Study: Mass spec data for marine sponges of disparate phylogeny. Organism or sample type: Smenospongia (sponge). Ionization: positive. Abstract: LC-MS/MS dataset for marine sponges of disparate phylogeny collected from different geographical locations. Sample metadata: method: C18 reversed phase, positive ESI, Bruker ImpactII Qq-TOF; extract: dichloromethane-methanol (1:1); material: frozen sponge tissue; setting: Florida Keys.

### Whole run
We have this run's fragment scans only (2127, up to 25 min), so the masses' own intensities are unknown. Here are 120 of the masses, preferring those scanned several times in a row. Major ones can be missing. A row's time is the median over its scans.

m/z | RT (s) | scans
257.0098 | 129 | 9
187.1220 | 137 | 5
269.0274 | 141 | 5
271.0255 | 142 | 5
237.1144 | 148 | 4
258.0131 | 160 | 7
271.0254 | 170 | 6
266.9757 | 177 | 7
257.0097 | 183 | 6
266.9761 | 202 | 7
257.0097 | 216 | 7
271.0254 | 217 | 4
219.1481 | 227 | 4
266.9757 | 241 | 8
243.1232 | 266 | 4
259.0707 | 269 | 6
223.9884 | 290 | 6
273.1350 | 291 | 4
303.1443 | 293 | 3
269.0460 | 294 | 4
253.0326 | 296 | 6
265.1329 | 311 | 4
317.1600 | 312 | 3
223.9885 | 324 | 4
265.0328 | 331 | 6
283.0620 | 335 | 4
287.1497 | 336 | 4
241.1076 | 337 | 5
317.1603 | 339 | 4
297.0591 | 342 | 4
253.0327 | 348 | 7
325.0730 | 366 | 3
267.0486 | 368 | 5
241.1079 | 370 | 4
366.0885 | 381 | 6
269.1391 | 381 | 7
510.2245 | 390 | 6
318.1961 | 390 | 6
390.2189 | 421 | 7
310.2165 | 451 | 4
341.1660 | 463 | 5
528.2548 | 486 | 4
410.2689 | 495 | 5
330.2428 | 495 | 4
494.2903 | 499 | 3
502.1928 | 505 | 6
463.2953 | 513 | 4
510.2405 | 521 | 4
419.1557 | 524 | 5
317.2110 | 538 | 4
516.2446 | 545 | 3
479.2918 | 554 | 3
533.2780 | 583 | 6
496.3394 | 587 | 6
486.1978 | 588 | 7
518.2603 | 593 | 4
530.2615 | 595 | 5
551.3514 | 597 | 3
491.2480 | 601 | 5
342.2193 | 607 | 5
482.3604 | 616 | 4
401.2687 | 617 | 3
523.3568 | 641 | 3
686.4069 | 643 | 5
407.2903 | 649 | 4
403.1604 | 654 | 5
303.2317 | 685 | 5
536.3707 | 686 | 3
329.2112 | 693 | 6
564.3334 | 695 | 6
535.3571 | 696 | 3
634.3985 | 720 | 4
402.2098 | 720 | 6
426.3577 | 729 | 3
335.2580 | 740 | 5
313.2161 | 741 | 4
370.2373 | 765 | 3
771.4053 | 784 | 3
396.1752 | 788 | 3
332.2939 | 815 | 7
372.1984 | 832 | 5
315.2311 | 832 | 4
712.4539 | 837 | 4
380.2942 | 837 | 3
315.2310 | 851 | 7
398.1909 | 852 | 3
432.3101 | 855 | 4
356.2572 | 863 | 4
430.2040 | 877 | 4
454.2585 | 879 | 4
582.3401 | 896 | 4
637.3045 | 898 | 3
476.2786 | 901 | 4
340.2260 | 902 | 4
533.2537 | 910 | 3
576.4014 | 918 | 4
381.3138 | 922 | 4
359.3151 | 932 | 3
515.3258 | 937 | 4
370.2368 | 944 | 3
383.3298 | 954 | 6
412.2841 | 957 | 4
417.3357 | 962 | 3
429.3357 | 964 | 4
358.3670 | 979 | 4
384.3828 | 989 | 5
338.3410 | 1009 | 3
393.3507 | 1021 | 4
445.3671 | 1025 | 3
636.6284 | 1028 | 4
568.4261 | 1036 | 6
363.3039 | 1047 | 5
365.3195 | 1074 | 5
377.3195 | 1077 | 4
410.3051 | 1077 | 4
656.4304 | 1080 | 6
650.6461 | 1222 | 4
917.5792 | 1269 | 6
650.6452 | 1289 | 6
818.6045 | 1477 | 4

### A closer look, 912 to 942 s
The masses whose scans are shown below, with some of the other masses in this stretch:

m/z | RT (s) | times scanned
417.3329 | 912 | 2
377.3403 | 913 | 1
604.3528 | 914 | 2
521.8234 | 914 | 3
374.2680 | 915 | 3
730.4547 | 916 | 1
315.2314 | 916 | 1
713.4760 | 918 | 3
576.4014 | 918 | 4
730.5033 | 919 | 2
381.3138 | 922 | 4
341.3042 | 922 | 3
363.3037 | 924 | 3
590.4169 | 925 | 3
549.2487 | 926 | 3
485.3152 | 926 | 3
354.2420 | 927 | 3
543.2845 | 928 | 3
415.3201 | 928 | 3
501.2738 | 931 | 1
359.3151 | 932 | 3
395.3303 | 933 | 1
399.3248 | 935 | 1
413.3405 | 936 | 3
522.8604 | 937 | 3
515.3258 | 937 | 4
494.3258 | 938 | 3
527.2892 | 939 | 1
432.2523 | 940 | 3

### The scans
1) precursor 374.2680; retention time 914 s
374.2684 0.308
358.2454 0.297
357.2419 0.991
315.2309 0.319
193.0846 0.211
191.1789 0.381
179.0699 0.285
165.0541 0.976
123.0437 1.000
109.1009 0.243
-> Ion formula C23H36NO3+; adduct and structure open. Confidence 1.00.
Peaks:
  374.2684: C23H36NO3+ precursor
  357.2419: C23H33O3+
  315.2309: C21H31O2+
  193.0846: C11H13O3+
  179.0699: C10H11O3+
  165.0541: C9H9O3+
  123.0437: C7H7O2+
  109.1009: C8H13+

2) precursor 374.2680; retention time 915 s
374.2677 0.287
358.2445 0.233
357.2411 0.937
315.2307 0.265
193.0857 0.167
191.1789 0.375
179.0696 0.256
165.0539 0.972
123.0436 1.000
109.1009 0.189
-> Ion formula C23H36NO3+; adduct and structure open. Confidence 1.00.
Peaks:
  374.2677: C23H36NO3+ precursor
  357.2411: C23H33O3+
  315.2307: C21H31O2+
  193.0857: C11H13O3+
  179.0696: C10H11O3+
  165.0539: C9H9O3+
  123.0436: C7H7O2+
  109.1009: C8H13+

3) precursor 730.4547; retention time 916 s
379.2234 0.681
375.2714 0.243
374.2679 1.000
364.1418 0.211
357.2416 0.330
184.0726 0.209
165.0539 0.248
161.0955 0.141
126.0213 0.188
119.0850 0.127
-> Low-mass fragments fit 119.0850 C9H11+.

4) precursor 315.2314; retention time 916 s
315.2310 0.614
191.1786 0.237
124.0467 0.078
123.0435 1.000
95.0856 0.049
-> Ion C21H31O2+, likely [M+H]+ of C21H30O2; structure open. Confidence 0.73.
Peaks:
  315.2310: C21H31O2+ precursor
  123.0435: C7H7O2+
  95.0856: C7H11+
Structure candidates for C21H30O2 [M+H]+, most likely first:
  CC1CCC2C(C)(C)CCCC23Oc2ccc(O)cc2CC13C, p=25%
  5-(8,11,14-pentadecatrienyl)resorcinol, C=CCC=CCC=CCCCCCCCc1cc(O)cc(O)c1, p=5%
  3-[(8E,11E,13E)-pentadeca-8,11,13-trienyl]benzene-1,2-diol, CC=CC=CCC=CCCCCCCCc1cccc(O)c1O, p=5%
  not listed, p=65%

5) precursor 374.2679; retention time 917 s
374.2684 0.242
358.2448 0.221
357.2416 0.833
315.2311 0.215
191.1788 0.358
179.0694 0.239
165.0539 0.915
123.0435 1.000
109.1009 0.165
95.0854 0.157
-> Ion formula C23H36NO3+; adduct and structure open. Confidence 1.00.
Peaks:
  374.2684: C23H36NO3+ precursor
  357.2416: C23H33O3+
  315.2311: C21H31O2+
  179.0694: C10H11O3+
  165.0539: C9H9O3+
  123.0435: C7H7O2+
  109.1009: C8H13+
  95.0854: C7H11+

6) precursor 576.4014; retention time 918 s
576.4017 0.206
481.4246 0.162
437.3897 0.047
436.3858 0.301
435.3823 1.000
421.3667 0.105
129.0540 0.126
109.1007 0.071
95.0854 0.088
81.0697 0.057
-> Ion formula C30H59NO7P+; adduct and structure open. Confidence 0.97. Class: Glycerophospholipids.
Peaks:
  576.4017: C30H59NO7P+ precursor
  481.4246: C30H57O4+
  435.3823: C28H51O3+
  421.3667: C27H49O3+
  129.0540: C6H9O3+
  109.1007: C8H13+
  95.0854: C7H11+
  81.0697: C6H9+

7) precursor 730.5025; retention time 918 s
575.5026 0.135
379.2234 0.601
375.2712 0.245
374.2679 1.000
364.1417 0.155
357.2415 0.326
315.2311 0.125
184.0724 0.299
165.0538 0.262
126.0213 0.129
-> Unassigned.

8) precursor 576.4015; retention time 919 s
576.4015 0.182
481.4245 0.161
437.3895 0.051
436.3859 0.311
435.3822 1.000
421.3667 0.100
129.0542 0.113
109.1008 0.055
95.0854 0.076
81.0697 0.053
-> Ion formula C30H59NO7P+; adduct and structure open. Confidence 0.97. Class: Glycerophospholipids.
Peaks:
  576.4015: C30H59NO7P+ precursor
  481.4245: C30H57O4+
  435.3822: C28H51O3+
  421.3667: C27H49O3+
  129.0542: C6H9O3+
  109.1008: C8H13+
  95.0854: C7H11+
  81.0697: C6H9+

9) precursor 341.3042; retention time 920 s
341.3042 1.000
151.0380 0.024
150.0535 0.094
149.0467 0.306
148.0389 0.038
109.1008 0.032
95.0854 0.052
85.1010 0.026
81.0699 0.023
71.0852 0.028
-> Ion formula C21H41O3+; adduct and structure open.

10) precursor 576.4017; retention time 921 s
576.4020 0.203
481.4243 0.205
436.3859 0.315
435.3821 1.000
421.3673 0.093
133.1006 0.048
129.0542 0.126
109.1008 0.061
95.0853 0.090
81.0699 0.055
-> Ion formula C30H59NO7P+; adduct and structure open. Confidence 0.97. Class: Glycerophospholipids.
Peaks:
  576.4020: C30H59NO7P+ precursor
  481.4243: C30H57O4+
  435.3821: C28H51O3+
  421.3673: C27H49O3+
  133.1006: C10H13+
  129.0542: C6H9O3+
  109.1008: C8H13+
  95.0853: C7H11+
  81.0699: C6H9+

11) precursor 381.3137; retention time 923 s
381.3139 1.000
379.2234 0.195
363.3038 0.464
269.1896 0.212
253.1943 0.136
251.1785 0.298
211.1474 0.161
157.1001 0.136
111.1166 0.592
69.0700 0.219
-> Ion formula C27H41O+; adduct and structure open. Confidence 1.00. Class: Steroids and steroid derivatives.
Peaks:
  381.3139: C27H41O+ precursor
  363.3038: C27H39+
  269.1896: C19H25O+
  253.1943: C19H25+
  251.1785: C19H23+
  211.1474: C16H19+
  157.1001: C12H13+
  111.1166: C8H15+
  69.0700: C5H9+

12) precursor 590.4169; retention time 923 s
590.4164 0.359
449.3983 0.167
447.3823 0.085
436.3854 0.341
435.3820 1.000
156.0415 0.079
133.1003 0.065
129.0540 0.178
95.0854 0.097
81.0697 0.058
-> Ion formula C31H61NO7P+; adduct and structure open. Confidence 0.96. Class: Glycerophospholipids.
Peaks:
  590.4164: C31H61NO7P+ precursor
  449.3983: C29H53O3+
  447.3823: C29H51O3+
  435.3820: C28H51O3+
  156.0415: C3H11NO4P+
  133.1003: C10H13+
  129.0540: C6H9O3+
  95.0854: C7H11+
  81.0697: C6H9+

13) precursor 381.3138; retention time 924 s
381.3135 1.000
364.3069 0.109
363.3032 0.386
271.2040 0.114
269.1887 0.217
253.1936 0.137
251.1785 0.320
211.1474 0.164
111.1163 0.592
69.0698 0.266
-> Ion formula C27H41O+; adduct and structure open. Confidence 1.00. Class: Steroids and steroid derivatives.
Peaks:
  381.3135: C27H41O+ precursor
  363.3032: C27H39+
  271.2040: C19H27O+
  269.1887: C19H25O+
  253.1936: C19H25+
  251.1785: C19H23+
  211.1474: C16H19+
  111.1163: C8H15+
  69.0698: C5H9+

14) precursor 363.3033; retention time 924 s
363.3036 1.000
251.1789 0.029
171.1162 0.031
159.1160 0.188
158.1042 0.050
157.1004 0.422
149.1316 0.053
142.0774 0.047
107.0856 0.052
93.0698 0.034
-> Best ion formula, uncertain: C27H39+. Confidence 0.87.
Peaks:
  363.3036: C27H39+ precursor
  251.1789: C19H23+
  171.1162: C13H15+
  159.1160: C12H15+
  157.1004: C12H13+
  149.1316: C11H17+
  142.0774: C11H10+•
  107.0856: C8H11+
  93.0698: C7H9+

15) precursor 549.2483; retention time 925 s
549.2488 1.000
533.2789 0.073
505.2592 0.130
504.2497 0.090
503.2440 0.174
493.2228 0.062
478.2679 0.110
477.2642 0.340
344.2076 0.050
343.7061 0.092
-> Ion C33H33N4O4+, likely [M+H]+ of C33H32N4O4; structure open. Confidence 0.78. Class: Tetrapyrroles and derivatives.
Peaks:
  549.2488: C33H33N4O4+ precursor
  505.2592: C32H33N4O2+
  504.2497: C32H32N4O2+•
  503.2440: C32H31N4O2+
  493.2228: C30H29N4O3+
  477.2642: C31H33N4O+
Structure candidates for C33H32N4O4 [M+H]+, most likely first:
  C=Cc1c(C)c2cc3nc4c5c6nc(cc7[nH]c(cc1[nH]2)c(C)c7CC)C(C)=C6C(=O)OC5(O)C(=O)CCC4C3C, p=10%
  C=CC1=C(C)c2cc3[nH]c(c4c5[nH]c(cc6nc(cc1n2)C(C)=C6CC)c(C)c5C(=O)OC4=O)C(CCC=O)C3C (in silico), p=9%
  not listed, p=81%

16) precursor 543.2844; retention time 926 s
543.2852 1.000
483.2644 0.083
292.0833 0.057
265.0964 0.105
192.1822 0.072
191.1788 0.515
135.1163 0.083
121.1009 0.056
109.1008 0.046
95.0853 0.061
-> Mass differences fit C2H4O2 to 483.2644. Low-mass fragments fit 135.1163 C10H15+, 121.1009 C9H13+, 109.1008 C8H13+, 95.0853 C7H11+.

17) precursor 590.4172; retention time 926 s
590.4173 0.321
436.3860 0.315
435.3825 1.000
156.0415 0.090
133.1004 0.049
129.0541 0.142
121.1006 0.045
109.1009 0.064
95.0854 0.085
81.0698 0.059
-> Ion formula C31H61NO7P+; adduct and structure open. Confidence 0.96. Class: Glycerophospholipids.
Peaks:
  590.4173: C31H61NO7P+ precursor
  435.3825: C28H51O3+
  156.0415: C3H11NO4P+
  133.1004: C10H13+
  129.0541: C6H9O3+
  121.1006: C9H13+
  109.1009: C8H13+
  95.0854: C7H11+
  81.0698: C6H9+

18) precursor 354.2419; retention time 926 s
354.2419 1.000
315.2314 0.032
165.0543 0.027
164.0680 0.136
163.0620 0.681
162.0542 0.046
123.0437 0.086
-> Ion C23H32NO2+, likely [M+H]+ of C23H31NO2; structure open. Confidence 0.94. Class: Benzoxazoles.
Peaks:
  354.2419: C23H32NO2+ precursor
  315.2314: C21H31O2+
  163.0620: C9H9NO2+•
  162.0542: C9H8NO2+
  123.0437: C7H7O2+
Structure candidates for C23H31NO2 [M+H]+, most likely first:
  CC1=CCCC2C1(C)CCC(C)C2(C)Cc1cc(O)cc2nc(C)oc12, p=18%
  CC1CCC2C(C)(C)CCCC23Oc2c(ccc4c2CNC4=O)CC13C, p=4%
  not listed, p=78%

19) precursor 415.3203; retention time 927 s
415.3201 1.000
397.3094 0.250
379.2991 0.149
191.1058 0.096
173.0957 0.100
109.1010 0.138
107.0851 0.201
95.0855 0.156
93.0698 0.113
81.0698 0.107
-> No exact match. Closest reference: Ergosterol peroxide, CC(C)C(C)C=CC(C)C1CCC2C1(C)CCC1C23C=CC2(CC(O)CCC12C)OO3 ([M+H]+ 429.3363), shifted by -14.0157 (-CH2). Formula C27H42O3, [M+H]+. The link is tentative.
Peaks:
  415.3201: C27H43O3+ precursor
  397.3094: C27H41O2+
  379.2991: C27H39O+
  191.1058: C12H15O2+
  173.0957: C12H13O+
  109.1010: C8H13+
  107.0851: C8H11+
  95.0855: C7H11+
  93.0698: C7H9+
  81.0698: C6H9+

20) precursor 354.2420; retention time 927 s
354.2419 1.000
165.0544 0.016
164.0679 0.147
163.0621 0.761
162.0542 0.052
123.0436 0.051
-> Ion C23H32NO2+, likely [M+H]+ of C23H31NO2; structure open. Confidence 0.94. Class: Benzoxazoles.
Peaks:
  354.2419: C23H32NO2+ precursor
  163.0621: C9H9NO2+•
  162.0542: C9H8NO2+
  123.0436: C7H7O2+
Structure candidates for C23H31NO2 [M+H]+, most likely first:
  CC1=CCCC2C1(C)CCC(C)C2(C)Cc1cc(O)cc2nc(C)oc12, p=18%
  CC1CCC2C(C)(C)CCCC23Oc2c(ccc4c2CNC4=O)CC13C, p=4%
  not listed, p=78%

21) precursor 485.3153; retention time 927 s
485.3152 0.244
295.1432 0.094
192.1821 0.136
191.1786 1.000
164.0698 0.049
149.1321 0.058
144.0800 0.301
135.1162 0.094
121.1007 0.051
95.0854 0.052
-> Ion C32H41N2O2+, likely [M+H]+ of C32H40N2O2; structure open. Confidence 0.77.
Peaks:
  485.3152: C32H41N2O2+ precursor
  295.1432: C18H19N2O2+
  164.0698: C9H10NO2+
  149.1321: C11H17+
  144.0800: C10H10N+
  135.1162: C10H15+
  121.1007: C9H13+
  95.0854: C7H11+

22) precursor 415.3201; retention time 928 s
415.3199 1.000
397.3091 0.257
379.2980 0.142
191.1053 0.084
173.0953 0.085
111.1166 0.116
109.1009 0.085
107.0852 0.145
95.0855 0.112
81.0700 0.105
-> Ion C27H43O3+, likely [M+H]+ of C27H42O3; structure open. Confidence 0.84. Class: Steroids and steroid derivatives.
Peaks:
  415.3199: C27H43O3+ precursor
  397.3091: C27H41O2+
  379.2980: C27H39O+
  191.1053: C12H15O2+
  173.0953: C12H13O+
  111.1166: C8H15+
  109.1009: C8H13+
  107.0852: C8H11+
  95.0855: C7H11+
  81.0700: C6H9+
Structure candidates for C27H42O3 [M+H]+, most likely first:
  CC(C)=CCCC(C)C1CCC2C1(C)CCC1C23C=CC2(CC(O)CCC12C)OO3, p=41%
  CC1=C(C=CC2=CCCC3(C)C2CCC3C(C)CCCC(C)(C)O)CC(O)CC1=O, p=11%
  CC(CCCC(C)(C)O)C1CCC2C(=Cc3occ4c3CC(O)CC4)CCCC21C, p=5%
  CC(CCCC(C)(C)O)C1CCC2C3C(=O)C=C4CC(O)C=CC4(C)C3CCC12C, p=5%
  not listed, p=38%

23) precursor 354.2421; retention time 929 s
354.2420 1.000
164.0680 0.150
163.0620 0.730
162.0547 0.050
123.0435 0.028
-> Ion C23H32NO2+, likely [M+H]+ of C23H31NO2; structure open. Confidence 0.94. Class: Benzoxazoles.
Peaks:
  354.2420: C23H32NO2+ precursor
  163.0620: C9H9NO2+•
  162.0547: C9H8NO2+
Structure candidates for C23H31NO2 [M+H]+, most likely first:
  CC1=CCCC2C1(C)CCC(C)C2(C)Cc1cc(O)cc2nc(C)oc12, p=18%
  CC1CCC2C(C)(C)CCCC23Oc2c(ccc4c2CNC4=O)CC13C, p=4%
  not listed, p=78%

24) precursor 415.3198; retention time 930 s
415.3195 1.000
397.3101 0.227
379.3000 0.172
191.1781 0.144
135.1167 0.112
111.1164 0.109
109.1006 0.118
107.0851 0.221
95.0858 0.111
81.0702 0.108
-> Ion formula C27H43O3+; adduct and structure open. Confidence 0.99. Class: Steroids and steroid derivatives.
Peaks:
  415.3195: C27H43O3+ precursor
  397.3101: C27H41O2+
  379.3000: C27H39O+
  135.1167: C10H15+
  111.1164: C8H15+
  109.1006: C8H13+
  107.0851: C8H11+
  95.0858: C7H11+
  81.0702: C6H9+

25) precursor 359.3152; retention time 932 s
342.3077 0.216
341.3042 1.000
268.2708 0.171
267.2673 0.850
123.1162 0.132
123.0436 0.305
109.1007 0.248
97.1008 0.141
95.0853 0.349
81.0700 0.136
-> Tentative: MG 18:0 (C21H42O4, [M+H]+). Branching and the place of the chain on the backbone are not determined. Class: monoacylglycerol.
Peaks:
  341.3042: C21H41O3+
  267.2673: C18H35O+
  123.1162: C9H15+
  109.1007: C8H13+
  97.1008: C7H13+
  95.0853: C7H11+
  81.0700: C6H9+

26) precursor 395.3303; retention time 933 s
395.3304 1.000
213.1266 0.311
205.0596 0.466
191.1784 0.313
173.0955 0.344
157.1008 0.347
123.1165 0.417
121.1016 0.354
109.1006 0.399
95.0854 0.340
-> Best ion formula, uncertain: C28H43O+. Confidence 0.61. Class: Steroids and steroid derivatives.
Peaks:
  395.3304: C28H43O+ precursor
  213.1266: C15H17O+
  173.0955: C12H13O+
  157.1008: C12H13+
  123.1165: C9H15+
  121.1016: C9H13+
  109.1006: C8H13+
  95.0854: C7H11+
Structure candidates, most likely first:
  CC(C)=C(C)C=CC(C)C1CCC2C3=CC=C4CC(O)CCC4(C)C3CCC21C as [M+H]+, p=16%
  1alpha-hydroxyvitamin D2, C=C1C(=CC=C2CCCC3(C)C2CCC3C(C)C=CC(C)C(C)C)CC(O)CC1O as [M+H-H2O]+, p=11%
  ergosta-5,7,22,24(28)-tetraen-3beta-ol, C=C(C=CC(C)C1CCC2C3=CC=C4CC(O)CCC4(C)C3CCC21C)C(C)C as [M+H]+, p=6%
  CC=C(C)CC=CC(C)C1CCC2C3=CC=C4CC(O)CCC4(C)C3CCC21C as [M+H]+, p=6%
  CC(CCC1(C(C)C)CO1)C1CCC2C3C(O)C=C4CC(O)CCC4(C)C3CCC12C as [M+H-2H2O]+, p=3%
  not listed, p=58%

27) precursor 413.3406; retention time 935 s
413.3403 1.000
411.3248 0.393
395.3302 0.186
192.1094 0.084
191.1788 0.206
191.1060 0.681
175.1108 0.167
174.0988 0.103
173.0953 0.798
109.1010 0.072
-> Ion C28H45O2+, likely [M+H]+ of C28H44O2; structure open. Confidence 0.95. Class: Steroids and steroid derivatives.
Peaks:
  413.3403: C28H45O2+ precursor
  395.3302: C28H43O+
  191.1060: C12H15O2+
  175.1108: C12H15O+
  173.0953: C12H13O+
  109.1010: C8H13+
Structure candidates for C28H44O2 [M+H]+, most likely first:
  CC(C)C(C)CCC(C)C1CCC2C3=C(CCC21C)C1(C)CCC(O)CC1=CC3=O (in silico), p=20%
  not listed, p=80%

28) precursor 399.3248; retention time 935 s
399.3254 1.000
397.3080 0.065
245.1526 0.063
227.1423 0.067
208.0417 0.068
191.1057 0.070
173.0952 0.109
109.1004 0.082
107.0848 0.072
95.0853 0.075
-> Formula only (level 4): ion C27H43O2+; adduct uncertain.
Peaks:
  399.3254: C27H43O2+ precursor
  245.1526: C16H21O2+
  227.1423: C16H19O+
  191.1057: C12H15O2+
  173.0952: C12H13O+
  109.1004: C8H13+
  107.0848: C8H11+
  95.0853: C7H11+

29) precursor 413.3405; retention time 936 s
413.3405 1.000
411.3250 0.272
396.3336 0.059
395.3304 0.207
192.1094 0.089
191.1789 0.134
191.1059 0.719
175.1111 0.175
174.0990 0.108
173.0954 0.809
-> Ion C28H45O2+, likely [M+H]+ of C28H44O2; structure open. Confidence 0.96. Class: Steroids and steroid derivatives.
Peaks:
  413.3405: C28H45O2+ precursor
  395.3304: C28H43O+
  191.1059: C12H15O2+
  175.1111: C12H15O+
  173.0954: C12H13O+
Structure candidates for C28H44O2 [M+H]+, most likely first:
  CC(C)C(C)CCC(C)C1CCC2C3=C(CCC21C)C1(C)CCC(O)CC1=CC3=O (in silico), p=20%
  not listed, p=80%

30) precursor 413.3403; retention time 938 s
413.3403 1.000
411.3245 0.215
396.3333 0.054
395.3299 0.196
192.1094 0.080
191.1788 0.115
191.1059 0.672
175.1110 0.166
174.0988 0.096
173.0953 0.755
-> Ion C28H45O2+, likely [M+H]+ of C28H44O2; structure open. Confidence 0.96. Class: Steroids and steroid derivatives.
Peaks:
  413.3403: C28H45O2+ precursor
  395.3299: C28H43O+
  191.1059: C12H15O2+
  175.1110: C12H15O+
  173.0953: C12H13O+
Structure candidates for C28H44O2 [M+H]+, most likely first:
  CC(C)C(C)CCC(C)C1CCC2C3=C(CCC21C)C1(C)CCC(O)CC1=CC3=O (in silico), p=20%
  not listed, p=80%

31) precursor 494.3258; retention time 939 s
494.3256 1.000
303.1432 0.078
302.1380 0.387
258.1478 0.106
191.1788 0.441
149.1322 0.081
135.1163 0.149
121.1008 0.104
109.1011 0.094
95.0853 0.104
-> Low-mass fragments fit 149.1322 C11H17+, 135.1163 C10H15+, 121.1008 C9H13+, 109.1011 C8H13+, 95.0853 C7H11+.

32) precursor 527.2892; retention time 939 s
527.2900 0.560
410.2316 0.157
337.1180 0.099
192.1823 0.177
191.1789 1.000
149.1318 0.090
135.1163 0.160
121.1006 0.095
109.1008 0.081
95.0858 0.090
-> Low-mass fragments fit 135.1163 C10H15+, 121.1006 C9H13+, 109.1008 C8H13+, 95.0858 C7H11+.

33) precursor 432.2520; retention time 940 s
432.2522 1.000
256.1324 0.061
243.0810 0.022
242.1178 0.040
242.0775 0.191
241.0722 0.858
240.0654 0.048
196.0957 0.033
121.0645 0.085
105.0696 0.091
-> Formula candidates: C20H38N3O5S+ 0.19. Low-mass fragments fit 105.0696 C8H9+.

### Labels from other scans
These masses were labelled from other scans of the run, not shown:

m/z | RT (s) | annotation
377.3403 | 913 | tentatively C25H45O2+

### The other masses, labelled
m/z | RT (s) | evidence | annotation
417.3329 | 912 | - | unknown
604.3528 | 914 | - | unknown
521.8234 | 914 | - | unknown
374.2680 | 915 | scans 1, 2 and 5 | C23H36NO3+
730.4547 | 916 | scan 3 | unknown
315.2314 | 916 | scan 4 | probably C21H30O2 [M+H]+
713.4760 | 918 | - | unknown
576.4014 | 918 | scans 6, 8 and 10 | C30H59NO7P+
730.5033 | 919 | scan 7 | unknown
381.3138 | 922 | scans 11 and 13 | C27H41O+
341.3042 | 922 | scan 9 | probably C21H41O3+
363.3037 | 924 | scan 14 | tentatively C27H39+
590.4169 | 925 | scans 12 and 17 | C31H61NO7P+
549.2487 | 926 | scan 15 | probably C33H32N4O4 [M+H]+
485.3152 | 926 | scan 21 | probably C32H40N2O2 [M+H]+
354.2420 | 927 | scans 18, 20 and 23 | probably C23H31NO2 [M+H]+
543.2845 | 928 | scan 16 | unknown
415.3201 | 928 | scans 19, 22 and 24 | probably C27H42O3 [M+H]+
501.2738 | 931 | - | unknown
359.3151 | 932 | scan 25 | tentatively MG 18:0 or an isomer, C21H42O4 [M+H]+
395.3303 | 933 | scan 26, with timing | probably [M+H-H2O]+ of the molecule that gives 413.3405 (C28H44O2)
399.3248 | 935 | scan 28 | C27H43O2+
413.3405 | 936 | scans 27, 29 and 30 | probably C28H44O2 [M+H]+
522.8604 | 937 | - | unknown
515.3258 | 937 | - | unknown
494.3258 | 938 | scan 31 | unknown
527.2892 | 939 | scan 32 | unknown
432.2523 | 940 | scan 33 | unknown

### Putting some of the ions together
- At 936 s, 2 masses probably come from one molecule, C28H44O2: 413.3405 [M+H]+ and 395.3303 [M+H-H2O]+.